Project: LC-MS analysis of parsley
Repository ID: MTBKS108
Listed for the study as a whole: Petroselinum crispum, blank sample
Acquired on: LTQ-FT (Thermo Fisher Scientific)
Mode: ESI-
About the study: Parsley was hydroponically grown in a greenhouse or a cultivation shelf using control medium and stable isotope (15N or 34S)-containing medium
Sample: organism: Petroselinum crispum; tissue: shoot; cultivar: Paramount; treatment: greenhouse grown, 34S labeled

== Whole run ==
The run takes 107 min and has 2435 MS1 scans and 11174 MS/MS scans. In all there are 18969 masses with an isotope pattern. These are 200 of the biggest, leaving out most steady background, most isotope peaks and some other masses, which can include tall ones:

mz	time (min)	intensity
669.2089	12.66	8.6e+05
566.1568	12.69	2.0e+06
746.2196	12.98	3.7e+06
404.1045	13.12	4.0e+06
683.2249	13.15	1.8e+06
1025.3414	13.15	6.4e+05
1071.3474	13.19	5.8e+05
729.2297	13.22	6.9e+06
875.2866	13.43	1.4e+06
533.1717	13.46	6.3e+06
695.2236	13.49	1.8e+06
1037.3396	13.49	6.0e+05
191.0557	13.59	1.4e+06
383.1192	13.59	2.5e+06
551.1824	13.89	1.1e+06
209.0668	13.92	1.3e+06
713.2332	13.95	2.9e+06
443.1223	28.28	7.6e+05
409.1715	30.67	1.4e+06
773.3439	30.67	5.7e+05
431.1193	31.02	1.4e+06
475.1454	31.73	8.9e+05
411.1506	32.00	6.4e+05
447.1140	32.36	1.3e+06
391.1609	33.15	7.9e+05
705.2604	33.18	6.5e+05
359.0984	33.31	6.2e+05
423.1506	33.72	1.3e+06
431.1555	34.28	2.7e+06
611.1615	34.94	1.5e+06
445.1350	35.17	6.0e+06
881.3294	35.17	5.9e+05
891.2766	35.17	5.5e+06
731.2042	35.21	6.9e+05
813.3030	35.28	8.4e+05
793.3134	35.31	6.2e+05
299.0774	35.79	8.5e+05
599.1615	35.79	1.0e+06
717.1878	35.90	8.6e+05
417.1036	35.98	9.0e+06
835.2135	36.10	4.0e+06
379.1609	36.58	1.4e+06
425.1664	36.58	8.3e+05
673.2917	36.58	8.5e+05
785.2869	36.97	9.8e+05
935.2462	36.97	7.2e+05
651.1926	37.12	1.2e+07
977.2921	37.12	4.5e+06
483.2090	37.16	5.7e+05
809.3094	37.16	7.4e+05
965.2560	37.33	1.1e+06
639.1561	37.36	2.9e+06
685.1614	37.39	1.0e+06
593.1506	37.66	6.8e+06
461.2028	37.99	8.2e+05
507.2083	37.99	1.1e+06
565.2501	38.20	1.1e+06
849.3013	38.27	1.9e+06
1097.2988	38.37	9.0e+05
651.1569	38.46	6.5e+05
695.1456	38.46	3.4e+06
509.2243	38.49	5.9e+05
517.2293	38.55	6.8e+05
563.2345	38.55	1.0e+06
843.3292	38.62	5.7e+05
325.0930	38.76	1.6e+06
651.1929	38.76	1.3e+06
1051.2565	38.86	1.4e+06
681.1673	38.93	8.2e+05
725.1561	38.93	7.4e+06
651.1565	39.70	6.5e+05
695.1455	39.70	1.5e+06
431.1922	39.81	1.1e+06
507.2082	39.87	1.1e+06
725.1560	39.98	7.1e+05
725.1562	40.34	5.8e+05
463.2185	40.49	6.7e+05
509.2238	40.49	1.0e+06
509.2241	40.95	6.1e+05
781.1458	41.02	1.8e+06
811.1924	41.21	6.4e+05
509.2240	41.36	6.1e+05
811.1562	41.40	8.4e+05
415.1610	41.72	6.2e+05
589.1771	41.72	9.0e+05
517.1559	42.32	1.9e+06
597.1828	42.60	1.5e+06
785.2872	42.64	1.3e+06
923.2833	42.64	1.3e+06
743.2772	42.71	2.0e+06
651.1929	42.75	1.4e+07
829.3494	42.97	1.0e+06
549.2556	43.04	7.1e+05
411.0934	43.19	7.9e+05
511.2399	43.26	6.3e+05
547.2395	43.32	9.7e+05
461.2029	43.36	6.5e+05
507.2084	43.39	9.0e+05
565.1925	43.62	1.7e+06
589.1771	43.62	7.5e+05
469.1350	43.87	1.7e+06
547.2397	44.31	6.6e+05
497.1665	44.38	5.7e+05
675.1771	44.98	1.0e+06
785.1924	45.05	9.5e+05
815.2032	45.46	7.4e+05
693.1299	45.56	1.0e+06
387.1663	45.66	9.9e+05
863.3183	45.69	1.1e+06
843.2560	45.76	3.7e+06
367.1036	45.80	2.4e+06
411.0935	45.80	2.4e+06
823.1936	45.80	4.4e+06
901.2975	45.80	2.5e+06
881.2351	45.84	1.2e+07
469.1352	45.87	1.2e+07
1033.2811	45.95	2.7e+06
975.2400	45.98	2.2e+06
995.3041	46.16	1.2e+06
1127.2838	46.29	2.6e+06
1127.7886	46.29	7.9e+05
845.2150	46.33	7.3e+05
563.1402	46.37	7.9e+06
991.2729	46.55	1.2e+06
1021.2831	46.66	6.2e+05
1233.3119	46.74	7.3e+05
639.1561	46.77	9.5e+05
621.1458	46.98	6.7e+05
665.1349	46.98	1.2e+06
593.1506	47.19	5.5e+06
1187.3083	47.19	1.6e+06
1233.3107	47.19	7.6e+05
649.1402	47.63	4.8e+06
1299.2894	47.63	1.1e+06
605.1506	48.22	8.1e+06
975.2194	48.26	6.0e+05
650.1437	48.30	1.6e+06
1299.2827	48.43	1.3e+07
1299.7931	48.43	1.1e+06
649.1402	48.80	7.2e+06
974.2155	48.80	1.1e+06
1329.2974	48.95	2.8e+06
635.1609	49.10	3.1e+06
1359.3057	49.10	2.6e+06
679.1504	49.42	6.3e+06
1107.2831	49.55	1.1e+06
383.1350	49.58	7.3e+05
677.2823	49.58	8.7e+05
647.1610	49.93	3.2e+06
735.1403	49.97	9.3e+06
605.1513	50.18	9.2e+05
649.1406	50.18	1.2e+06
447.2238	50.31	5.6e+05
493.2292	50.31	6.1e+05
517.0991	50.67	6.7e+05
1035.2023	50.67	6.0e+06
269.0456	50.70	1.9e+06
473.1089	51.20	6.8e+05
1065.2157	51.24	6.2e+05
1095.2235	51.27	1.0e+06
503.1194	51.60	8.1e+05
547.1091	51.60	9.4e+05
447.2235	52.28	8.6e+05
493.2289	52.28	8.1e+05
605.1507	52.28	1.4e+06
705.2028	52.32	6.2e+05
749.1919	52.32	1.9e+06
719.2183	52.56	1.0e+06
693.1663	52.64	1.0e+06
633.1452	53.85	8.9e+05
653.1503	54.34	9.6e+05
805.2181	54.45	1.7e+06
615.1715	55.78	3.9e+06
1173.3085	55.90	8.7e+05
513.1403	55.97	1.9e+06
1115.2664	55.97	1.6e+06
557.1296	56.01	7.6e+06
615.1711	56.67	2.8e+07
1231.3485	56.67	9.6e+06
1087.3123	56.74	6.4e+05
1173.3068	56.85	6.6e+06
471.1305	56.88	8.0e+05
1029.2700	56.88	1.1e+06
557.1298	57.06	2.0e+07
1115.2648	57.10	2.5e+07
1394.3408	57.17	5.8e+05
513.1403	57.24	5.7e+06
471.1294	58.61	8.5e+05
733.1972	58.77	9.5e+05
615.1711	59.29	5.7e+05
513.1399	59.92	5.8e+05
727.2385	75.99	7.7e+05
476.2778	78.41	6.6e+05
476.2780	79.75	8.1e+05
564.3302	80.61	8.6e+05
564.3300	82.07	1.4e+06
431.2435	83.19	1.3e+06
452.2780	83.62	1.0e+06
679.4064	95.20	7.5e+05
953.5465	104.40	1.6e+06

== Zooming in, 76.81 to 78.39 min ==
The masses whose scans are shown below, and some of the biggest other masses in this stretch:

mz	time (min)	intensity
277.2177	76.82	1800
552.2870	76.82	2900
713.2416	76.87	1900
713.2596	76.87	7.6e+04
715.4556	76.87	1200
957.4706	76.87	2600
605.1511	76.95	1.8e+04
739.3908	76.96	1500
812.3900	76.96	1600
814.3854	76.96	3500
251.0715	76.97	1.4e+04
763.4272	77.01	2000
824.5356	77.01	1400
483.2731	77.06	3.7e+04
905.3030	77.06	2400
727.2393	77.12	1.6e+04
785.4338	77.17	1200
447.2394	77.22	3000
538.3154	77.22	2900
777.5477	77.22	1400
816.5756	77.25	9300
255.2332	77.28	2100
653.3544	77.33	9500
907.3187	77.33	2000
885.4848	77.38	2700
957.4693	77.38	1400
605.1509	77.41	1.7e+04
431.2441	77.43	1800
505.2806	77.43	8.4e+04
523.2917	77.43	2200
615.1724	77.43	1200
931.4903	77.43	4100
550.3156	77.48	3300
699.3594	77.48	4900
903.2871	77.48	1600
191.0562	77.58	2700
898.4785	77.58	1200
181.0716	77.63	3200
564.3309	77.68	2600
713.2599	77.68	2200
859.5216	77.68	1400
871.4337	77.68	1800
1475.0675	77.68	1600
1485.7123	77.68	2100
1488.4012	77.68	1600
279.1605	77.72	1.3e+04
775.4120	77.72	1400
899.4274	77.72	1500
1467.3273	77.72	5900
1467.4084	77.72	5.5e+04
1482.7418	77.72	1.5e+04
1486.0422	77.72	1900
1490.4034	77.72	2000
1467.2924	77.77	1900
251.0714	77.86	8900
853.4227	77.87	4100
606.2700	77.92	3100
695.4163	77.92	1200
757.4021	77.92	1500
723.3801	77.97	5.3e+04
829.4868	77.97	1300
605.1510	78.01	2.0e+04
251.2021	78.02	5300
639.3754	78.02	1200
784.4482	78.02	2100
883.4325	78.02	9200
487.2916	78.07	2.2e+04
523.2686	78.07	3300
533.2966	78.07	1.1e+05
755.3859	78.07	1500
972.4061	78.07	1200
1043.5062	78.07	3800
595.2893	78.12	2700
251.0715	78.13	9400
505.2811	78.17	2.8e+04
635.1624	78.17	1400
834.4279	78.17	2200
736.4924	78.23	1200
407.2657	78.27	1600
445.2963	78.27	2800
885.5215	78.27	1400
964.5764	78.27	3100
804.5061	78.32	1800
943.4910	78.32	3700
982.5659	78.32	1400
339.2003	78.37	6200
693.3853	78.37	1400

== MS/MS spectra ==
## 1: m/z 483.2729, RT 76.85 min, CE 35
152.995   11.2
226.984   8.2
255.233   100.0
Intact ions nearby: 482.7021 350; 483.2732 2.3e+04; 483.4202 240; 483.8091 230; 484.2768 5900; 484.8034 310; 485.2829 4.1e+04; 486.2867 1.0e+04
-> Tentatively the lipid LPG 16:0 (C22H45O9P, [M-H]-). (p = 0.54).
Assigned peaks:
m/z 255.233 C16H31O2-
m/z 152.995 C3H6O5P-

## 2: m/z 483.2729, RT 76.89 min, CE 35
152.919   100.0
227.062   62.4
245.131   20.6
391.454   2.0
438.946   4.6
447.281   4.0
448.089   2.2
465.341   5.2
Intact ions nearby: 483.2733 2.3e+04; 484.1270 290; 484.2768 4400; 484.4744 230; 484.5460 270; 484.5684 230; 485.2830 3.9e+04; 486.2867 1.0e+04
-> Best ion formula, uncertain: C22H44O9P-. This scan alone may not settle the call. Some main peaks are unassigned, so the spectrum may be mixed.

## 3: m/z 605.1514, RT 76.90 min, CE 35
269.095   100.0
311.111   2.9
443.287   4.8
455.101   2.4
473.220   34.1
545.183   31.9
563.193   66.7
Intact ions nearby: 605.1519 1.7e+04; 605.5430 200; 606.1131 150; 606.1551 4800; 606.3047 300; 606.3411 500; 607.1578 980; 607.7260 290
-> Ion formula C28H29O15-; adduct and structure open. This scan alone may not settle the call. Some main peaks are unassigned, so the spectrum may be mixed.

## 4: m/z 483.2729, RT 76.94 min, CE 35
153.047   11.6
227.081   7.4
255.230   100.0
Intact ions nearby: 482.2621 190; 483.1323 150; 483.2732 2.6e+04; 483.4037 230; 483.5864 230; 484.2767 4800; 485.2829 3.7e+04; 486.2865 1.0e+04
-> Best ion formula, uncertain: C22H44O9P-. This scan alone may not settle the call. Some main peaks are unassigned, so the spectrum may be mixed.

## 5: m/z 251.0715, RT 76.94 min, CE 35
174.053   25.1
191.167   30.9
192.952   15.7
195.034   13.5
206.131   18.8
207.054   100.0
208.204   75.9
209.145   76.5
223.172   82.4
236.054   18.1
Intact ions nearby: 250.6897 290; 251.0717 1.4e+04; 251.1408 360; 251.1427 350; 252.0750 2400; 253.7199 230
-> Best ion formula, uncertain: C16H11O3-. This scan alone may not settle the call.

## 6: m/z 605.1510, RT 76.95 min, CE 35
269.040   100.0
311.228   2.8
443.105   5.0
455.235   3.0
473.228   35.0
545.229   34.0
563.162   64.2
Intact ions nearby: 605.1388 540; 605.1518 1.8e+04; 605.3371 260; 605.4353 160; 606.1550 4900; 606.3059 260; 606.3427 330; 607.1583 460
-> Ion formula C28H29O15-; adduct and structure open. This scan alone may not settle the call. Some main peaks are unassigned, so the spectrum may be mixed.

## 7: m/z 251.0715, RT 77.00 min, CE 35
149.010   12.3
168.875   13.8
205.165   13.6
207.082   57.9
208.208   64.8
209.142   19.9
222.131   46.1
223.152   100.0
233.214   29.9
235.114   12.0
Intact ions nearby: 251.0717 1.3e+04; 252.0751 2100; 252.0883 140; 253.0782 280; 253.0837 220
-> Best ion formula, uncertain: C16H11O3-.

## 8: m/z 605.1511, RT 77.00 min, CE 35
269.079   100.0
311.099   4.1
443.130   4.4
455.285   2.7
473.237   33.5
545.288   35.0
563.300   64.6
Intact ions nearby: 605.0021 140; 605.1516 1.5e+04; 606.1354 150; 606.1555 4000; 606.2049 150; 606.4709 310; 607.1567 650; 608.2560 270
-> Ion formula C28H29O15-; adduct and structure open. This scan alone may not settle the call. Some main peaks are unassigned, so the spectrum may be mixed.

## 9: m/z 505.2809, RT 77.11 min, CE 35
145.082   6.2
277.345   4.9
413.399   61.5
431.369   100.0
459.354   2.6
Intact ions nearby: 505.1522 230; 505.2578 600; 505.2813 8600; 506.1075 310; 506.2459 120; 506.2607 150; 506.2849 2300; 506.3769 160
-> Ion formula C28H41O8-; adduct and structure open. This scan alone may not settle the call. Some main peaks are unassigned, so the spectrum may be mixed.

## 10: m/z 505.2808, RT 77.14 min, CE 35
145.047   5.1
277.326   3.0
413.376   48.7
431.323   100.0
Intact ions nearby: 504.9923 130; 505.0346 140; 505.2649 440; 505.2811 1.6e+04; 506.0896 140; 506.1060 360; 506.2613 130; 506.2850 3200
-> Ion formula C28H41O8-; adduct and structure open. This scan alone may not settle the call. Some main peaks are unassigned, so the spectrum may be mixed.

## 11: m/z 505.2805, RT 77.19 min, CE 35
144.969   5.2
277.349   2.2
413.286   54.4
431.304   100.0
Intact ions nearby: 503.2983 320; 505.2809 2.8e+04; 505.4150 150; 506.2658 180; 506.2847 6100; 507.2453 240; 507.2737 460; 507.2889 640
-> Ion formula C28H41O8-; adduct and structure open. This scan alone may not settle the call. Some main peaks are unassigned, so the spectrum may be mixed.

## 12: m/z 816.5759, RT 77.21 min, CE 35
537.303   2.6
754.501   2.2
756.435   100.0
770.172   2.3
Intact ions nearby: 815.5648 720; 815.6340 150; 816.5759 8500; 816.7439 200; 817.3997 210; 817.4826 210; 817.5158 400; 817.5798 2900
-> Ion formula C44H83NO10P-; adduct and structure open. Some main peaks are unassigned, so the spectrum may be mixed.

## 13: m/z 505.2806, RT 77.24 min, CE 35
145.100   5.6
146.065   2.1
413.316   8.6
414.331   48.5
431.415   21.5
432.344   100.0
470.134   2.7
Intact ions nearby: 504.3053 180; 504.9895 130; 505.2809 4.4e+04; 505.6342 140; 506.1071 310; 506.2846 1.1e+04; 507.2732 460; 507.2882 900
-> Ion formula C28H41O8-; adduct and structure open. This scan alone may not settle the call. Some main peaks are unassigned, so the spectrum may be mixed.

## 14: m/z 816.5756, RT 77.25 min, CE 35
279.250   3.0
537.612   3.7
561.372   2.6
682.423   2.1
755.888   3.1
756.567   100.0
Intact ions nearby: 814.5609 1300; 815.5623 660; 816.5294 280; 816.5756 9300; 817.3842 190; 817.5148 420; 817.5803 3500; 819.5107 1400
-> Tentatively the lipid PC 34:2 (C42H80NO8P, [M+CH3COO]-). (p = 0.67).
Assigned peaks:
m/z 756.567 C43H81O8P-•

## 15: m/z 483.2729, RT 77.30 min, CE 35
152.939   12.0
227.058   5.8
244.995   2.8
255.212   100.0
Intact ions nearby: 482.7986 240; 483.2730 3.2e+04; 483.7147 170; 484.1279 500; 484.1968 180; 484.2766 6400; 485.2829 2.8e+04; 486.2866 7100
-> Tentatively the lipid LPG 16:0 (C22H45O9P, [M-H]-). This scan alone may not settle the call. (p = 0.67).
Assigned peaks:
m/z 255.212 C19H27-

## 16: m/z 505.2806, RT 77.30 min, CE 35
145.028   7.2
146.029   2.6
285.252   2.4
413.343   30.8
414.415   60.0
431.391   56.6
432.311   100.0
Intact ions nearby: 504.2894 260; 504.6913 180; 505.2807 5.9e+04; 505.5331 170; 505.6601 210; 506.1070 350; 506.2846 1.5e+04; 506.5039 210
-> Best ion formula, uncertain: C28H41O8-. Some main peaks are unassigned, so the spectrum may be mixed.

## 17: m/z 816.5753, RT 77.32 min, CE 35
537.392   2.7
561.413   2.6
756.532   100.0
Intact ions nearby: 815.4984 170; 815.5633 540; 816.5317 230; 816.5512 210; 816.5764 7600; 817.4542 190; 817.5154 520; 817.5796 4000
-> Tentatively the lipid PC 34:2 (C42H80NO8P, [M+CH3COO]-). (p = 0.64).
Assigned peaks:
m/z 756.532 C42H77O9P-•

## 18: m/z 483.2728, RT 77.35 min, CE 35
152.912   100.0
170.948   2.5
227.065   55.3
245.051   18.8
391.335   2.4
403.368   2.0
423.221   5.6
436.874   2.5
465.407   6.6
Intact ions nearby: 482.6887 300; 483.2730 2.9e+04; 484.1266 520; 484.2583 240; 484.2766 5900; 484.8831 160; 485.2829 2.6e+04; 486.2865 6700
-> Best ion formula, uncertain: C22H44O9P-. This scan alone may not settle the call. Some main peaks are unassigned, so the spectrum may be mixed.

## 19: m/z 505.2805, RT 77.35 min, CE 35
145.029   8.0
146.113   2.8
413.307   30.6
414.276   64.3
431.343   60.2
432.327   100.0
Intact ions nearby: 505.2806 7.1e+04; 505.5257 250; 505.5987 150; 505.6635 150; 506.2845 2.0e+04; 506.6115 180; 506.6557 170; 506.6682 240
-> Best ion formula, uncertain: C28H41O8-. Some main peaks are unassigned, so the spectrum may be mixed.

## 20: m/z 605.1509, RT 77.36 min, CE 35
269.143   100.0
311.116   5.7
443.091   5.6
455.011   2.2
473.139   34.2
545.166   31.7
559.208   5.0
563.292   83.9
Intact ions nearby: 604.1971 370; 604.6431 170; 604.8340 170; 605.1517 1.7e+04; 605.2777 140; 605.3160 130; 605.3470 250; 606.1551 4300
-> Ion formula C28H29O15-; adduct and structure open. This scan alone may not settle the call. Some main peaks are unassigned, so the spectrum may be mixed.

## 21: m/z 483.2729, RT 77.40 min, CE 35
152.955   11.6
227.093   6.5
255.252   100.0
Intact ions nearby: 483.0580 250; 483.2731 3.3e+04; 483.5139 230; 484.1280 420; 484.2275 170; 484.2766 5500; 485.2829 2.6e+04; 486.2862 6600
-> Best ion formula, uncertain: C22H44O9P-. Some main peaks are unassigned, so the spectrum may be mixed.

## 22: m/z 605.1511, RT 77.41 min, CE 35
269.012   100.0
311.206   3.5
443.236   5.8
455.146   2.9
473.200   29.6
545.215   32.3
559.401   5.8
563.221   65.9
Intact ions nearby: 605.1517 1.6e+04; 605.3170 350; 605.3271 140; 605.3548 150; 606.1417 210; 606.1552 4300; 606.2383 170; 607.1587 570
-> Ion formula C28H29O15-; adduct and structure open. This scan alone may not settle the call. Some main peaks are unassigned, so the spectrum may be mixed.

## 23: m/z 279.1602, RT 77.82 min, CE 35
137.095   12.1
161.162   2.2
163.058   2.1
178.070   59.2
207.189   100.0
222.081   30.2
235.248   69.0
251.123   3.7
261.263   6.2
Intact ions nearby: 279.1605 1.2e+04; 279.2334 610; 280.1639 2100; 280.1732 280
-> Best ion formula, uncertain: C16H23O4-. This scan alone may not settle the call. Some main peaks are unassigned, so the spectrum may be mixed.

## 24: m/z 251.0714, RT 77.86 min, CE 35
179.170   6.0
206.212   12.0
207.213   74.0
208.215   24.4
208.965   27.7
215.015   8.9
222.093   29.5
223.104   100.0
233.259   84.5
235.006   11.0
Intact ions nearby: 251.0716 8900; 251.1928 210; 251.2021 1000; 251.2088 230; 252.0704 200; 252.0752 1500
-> Best ion formula, uncertain: C16H11O3-. This scan alone may not settle the call.

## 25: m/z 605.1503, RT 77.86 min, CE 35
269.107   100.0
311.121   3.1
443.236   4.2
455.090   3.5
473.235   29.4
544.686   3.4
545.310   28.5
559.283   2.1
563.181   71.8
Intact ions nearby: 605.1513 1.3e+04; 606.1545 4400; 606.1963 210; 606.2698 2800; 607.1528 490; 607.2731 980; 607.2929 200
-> Ion formula C28H29O15-; adduct and structure open. This scan alone may not settle the call. Some main peaks are unassigned, so the spectrum may be mixed.

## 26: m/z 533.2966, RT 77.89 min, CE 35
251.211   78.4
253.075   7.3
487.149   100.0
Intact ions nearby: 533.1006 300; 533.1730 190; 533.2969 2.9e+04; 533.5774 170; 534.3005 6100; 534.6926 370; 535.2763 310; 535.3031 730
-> Ion formula C26H45O11-; adduct and structure open. This scan alone may not settle the call. Some main peaks are unassigned, so the spectrum may be mixed.

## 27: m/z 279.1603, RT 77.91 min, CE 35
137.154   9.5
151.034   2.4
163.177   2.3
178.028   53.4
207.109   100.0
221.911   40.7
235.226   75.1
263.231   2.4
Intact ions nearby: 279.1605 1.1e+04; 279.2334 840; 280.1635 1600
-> Best ion formula, uncertain: C16H23O4-. This scan alone may not settle the call. Some main peaks are unassigned, so the spectrum may be mixed.

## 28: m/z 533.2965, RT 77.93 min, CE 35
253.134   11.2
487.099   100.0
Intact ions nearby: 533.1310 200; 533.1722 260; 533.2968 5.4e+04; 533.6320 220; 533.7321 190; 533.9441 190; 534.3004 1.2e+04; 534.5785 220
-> Ion formula C26H45O11-; adduct and structure open. This scan alone may not settle the call. Some main peaks are unassigned, so the spectrum may be mixed.

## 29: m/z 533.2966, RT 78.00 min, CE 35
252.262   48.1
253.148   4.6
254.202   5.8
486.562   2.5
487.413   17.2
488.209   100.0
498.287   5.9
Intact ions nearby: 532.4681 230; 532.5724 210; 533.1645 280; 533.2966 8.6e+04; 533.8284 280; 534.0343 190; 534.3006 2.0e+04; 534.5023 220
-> Ion formula C26H45O11-; adduct and structure open. This scan alone may not settle the call. Some main peaks are unassigned, so the spectrum may be mixed.

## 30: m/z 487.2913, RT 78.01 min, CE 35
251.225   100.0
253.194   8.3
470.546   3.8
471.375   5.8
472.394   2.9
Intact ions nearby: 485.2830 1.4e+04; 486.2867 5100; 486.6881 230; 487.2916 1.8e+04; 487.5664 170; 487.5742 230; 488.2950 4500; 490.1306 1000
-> Appears at about the same time as scan 26, and the two masses fit one molecule, C25H44O9, as [M+HCOO]- there and [M-H]- here. So this ion is probably C25H43O9-.

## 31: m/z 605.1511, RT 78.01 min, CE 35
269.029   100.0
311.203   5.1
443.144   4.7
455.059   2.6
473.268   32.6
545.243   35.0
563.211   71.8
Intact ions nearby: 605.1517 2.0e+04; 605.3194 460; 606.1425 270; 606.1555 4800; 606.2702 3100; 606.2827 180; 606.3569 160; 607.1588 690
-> Ion formula C28H29O15-; adduct and structure open. This scan alone may not settle the call. Some main peaks are unassigned, so the spectrum may be mixed.

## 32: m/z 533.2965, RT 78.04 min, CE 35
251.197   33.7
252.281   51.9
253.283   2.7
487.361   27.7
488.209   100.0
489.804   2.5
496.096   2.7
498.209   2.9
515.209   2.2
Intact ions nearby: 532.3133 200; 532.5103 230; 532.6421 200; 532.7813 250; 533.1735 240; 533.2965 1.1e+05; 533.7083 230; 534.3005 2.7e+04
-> Ion formula C26H45O11-; adduct and structure open. This scan alone may not settle the call. Some main peaks are unassigned, so the spectrum may be mixed.

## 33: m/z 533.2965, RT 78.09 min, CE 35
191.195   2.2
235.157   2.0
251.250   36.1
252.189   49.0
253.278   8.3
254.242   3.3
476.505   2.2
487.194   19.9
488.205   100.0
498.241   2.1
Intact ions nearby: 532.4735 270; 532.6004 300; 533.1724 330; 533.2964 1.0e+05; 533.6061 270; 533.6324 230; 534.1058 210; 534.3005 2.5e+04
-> Ion formula C26H45O11-; adduct and structure open. This scan alone may not settle the call. Some main peaks are unassigned, so the spectrum may be mixed.

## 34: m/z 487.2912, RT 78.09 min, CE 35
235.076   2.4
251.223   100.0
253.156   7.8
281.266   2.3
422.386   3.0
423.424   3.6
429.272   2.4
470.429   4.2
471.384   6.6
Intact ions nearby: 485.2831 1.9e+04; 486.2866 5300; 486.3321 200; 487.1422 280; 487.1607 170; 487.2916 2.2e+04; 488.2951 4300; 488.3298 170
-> This mass peaks at the same time as that of scan 26, and the two masses fit one molecule, C25H44O9, as [M+HCOO]- there and [M-H]- here. The ion is then C25H43O9-.

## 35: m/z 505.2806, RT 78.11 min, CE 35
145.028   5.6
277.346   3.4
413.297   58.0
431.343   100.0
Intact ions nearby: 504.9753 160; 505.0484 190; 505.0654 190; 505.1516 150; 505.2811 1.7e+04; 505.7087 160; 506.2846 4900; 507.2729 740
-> Ion formula C28H41O8-; adduct and structure open. This scan alone may not settle the call. Some main peaks are unassigned, so the spectrum may be mixed.

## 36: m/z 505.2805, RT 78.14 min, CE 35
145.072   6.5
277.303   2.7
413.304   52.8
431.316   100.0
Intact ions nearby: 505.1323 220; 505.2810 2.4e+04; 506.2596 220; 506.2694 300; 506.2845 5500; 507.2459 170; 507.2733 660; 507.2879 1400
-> Ion formula C28H41O8-; adduct and structure open. This scan alone may not settle the call. Some main peaks are unassigned, so the spectrum may be mixed.

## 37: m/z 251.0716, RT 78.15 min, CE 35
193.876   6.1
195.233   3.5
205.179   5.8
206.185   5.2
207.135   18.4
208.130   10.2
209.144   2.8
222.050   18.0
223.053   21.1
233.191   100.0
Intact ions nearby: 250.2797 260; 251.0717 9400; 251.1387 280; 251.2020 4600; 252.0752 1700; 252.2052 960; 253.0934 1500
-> Best ion formula, uncertain: C16H11O3-. This scan alone may not settle the call.

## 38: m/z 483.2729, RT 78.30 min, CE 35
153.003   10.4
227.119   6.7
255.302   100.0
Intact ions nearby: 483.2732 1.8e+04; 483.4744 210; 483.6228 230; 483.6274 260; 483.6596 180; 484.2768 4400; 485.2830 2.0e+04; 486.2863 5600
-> Best ion formula, uncertain: C22H44O9P-. This scan alone may not settle the call. Some main peaks are unassigned, so the spectrum may be mixed.

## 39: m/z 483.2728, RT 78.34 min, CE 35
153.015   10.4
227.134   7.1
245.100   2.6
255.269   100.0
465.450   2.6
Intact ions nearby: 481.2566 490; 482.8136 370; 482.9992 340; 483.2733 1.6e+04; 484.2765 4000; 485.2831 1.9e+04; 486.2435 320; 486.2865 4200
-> Best ion formula, uncertain: C22H44O9P-. This scan alone may not settle the call. (p = 0.87).
Assigned peaks:
m/z 255.269 C17H35O-

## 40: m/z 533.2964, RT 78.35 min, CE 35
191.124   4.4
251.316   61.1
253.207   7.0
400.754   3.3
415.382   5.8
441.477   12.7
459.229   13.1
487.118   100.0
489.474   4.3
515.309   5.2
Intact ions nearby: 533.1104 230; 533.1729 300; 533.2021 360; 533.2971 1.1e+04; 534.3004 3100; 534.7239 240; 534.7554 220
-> Best ion formula, uncertain: C26H45O11-. This ion alone may not settle the call. Some main peaks are unassigned, so the spectrum may be mixed.

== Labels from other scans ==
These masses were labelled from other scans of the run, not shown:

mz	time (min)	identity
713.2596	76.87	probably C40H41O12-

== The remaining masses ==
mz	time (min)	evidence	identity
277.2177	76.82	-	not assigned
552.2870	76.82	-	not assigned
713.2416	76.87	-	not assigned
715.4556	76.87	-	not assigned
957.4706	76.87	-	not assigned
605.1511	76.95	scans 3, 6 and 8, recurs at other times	probably C28H29O15- (the spectrum may be mixed) (perhaps background, or a peak's tail)
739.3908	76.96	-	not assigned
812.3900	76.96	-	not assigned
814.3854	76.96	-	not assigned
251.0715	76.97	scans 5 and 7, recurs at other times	tentatively C16H11O3- (perhaps background, or a peak's tail)
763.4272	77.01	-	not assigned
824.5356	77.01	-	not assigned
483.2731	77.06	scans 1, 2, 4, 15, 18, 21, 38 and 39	tentatively LPG 16:0, C22H45O9P [M-H]-
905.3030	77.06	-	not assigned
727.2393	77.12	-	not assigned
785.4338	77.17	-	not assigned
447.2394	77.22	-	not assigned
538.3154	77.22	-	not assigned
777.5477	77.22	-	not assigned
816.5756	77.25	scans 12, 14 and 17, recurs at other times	tentatively PC 34:2, C42H80NO8P [M+CH3COO]- (perhaps background, or a peak's tail)
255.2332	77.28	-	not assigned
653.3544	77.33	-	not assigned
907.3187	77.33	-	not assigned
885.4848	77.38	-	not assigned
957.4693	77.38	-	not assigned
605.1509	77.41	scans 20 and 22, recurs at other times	probably C28H29O15- (the spectrum may be mixed) (perhaps background, or a peak's tail)
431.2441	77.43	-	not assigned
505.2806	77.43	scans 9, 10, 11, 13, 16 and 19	probably C28H41O8- (the spectrum may be mixed)
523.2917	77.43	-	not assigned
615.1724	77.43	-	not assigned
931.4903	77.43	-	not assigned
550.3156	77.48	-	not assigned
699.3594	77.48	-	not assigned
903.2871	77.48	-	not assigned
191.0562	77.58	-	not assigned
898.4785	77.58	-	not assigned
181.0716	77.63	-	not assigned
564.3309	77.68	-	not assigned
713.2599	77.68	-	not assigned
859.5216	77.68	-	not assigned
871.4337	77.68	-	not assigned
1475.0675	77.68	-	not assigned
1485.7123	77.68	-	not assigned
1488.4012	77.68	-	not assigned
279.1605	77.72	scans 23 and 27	tentatively C16H23O4- (the spectrum may be mixed)
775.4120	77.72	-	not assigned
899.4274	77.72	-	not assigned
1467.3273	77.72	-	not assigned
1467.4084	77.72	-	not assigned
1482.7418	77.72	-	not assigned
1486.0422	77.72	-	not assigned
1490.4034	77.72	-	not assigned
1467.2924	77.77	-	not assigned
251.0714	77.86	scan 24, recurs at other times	tentatively C16H11O3- (perhaps background, or a peak's tail)
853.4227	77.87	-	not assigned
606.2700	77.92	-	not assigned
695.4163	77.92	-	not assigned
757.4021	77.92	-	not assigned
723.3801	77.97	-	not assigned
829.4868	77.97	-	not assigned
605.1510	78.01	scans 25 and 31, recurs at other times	probably C28H29O15- (the spectrum may be mixed) (perhaps background, or a peak's tail)
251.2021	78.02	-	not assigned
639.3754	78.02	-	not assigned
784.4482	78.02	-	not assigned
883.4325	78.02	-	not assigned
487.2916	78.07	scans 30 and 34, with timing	probably [M-H]- of the molecule that gives 533.2966 (C25H44O9)
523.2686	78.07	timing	probably [M+Cl]- of the molecule that gives 533.2966 (C25H44O9)
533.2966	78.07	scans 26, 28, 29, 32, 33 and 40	probably C26H45O11- (the spectrum may be mixed), which with 487.2916 and 523.2686 fits [M+HCOO]- of C25H44O9
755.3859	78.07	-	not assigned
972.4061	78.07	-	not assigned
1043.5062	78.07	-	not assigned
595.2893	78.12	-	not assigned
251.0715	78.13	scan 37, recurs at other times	tentatively C16H11O3- (perhaps background, or a peak's tail)
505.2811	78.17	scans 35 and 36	probably C28H41O8- (the spectrum may be mixed)
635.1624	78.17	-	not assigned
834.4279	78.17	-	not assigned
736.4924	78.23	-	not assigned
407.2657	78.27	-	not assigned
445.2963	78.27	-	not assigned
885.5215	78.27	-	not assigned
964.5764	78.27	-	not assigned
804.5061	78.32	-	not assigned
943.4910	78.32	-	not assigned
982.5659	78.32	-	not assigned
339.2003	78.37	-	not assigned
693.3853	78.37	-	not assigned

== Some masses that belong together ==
- At 78.07 min, 3 masses probably come from one molecule, C25H44O9: 533.2966 [M+HCOO]-, 487.2916 [M-H]- and 523.2686 [M+Cl]-.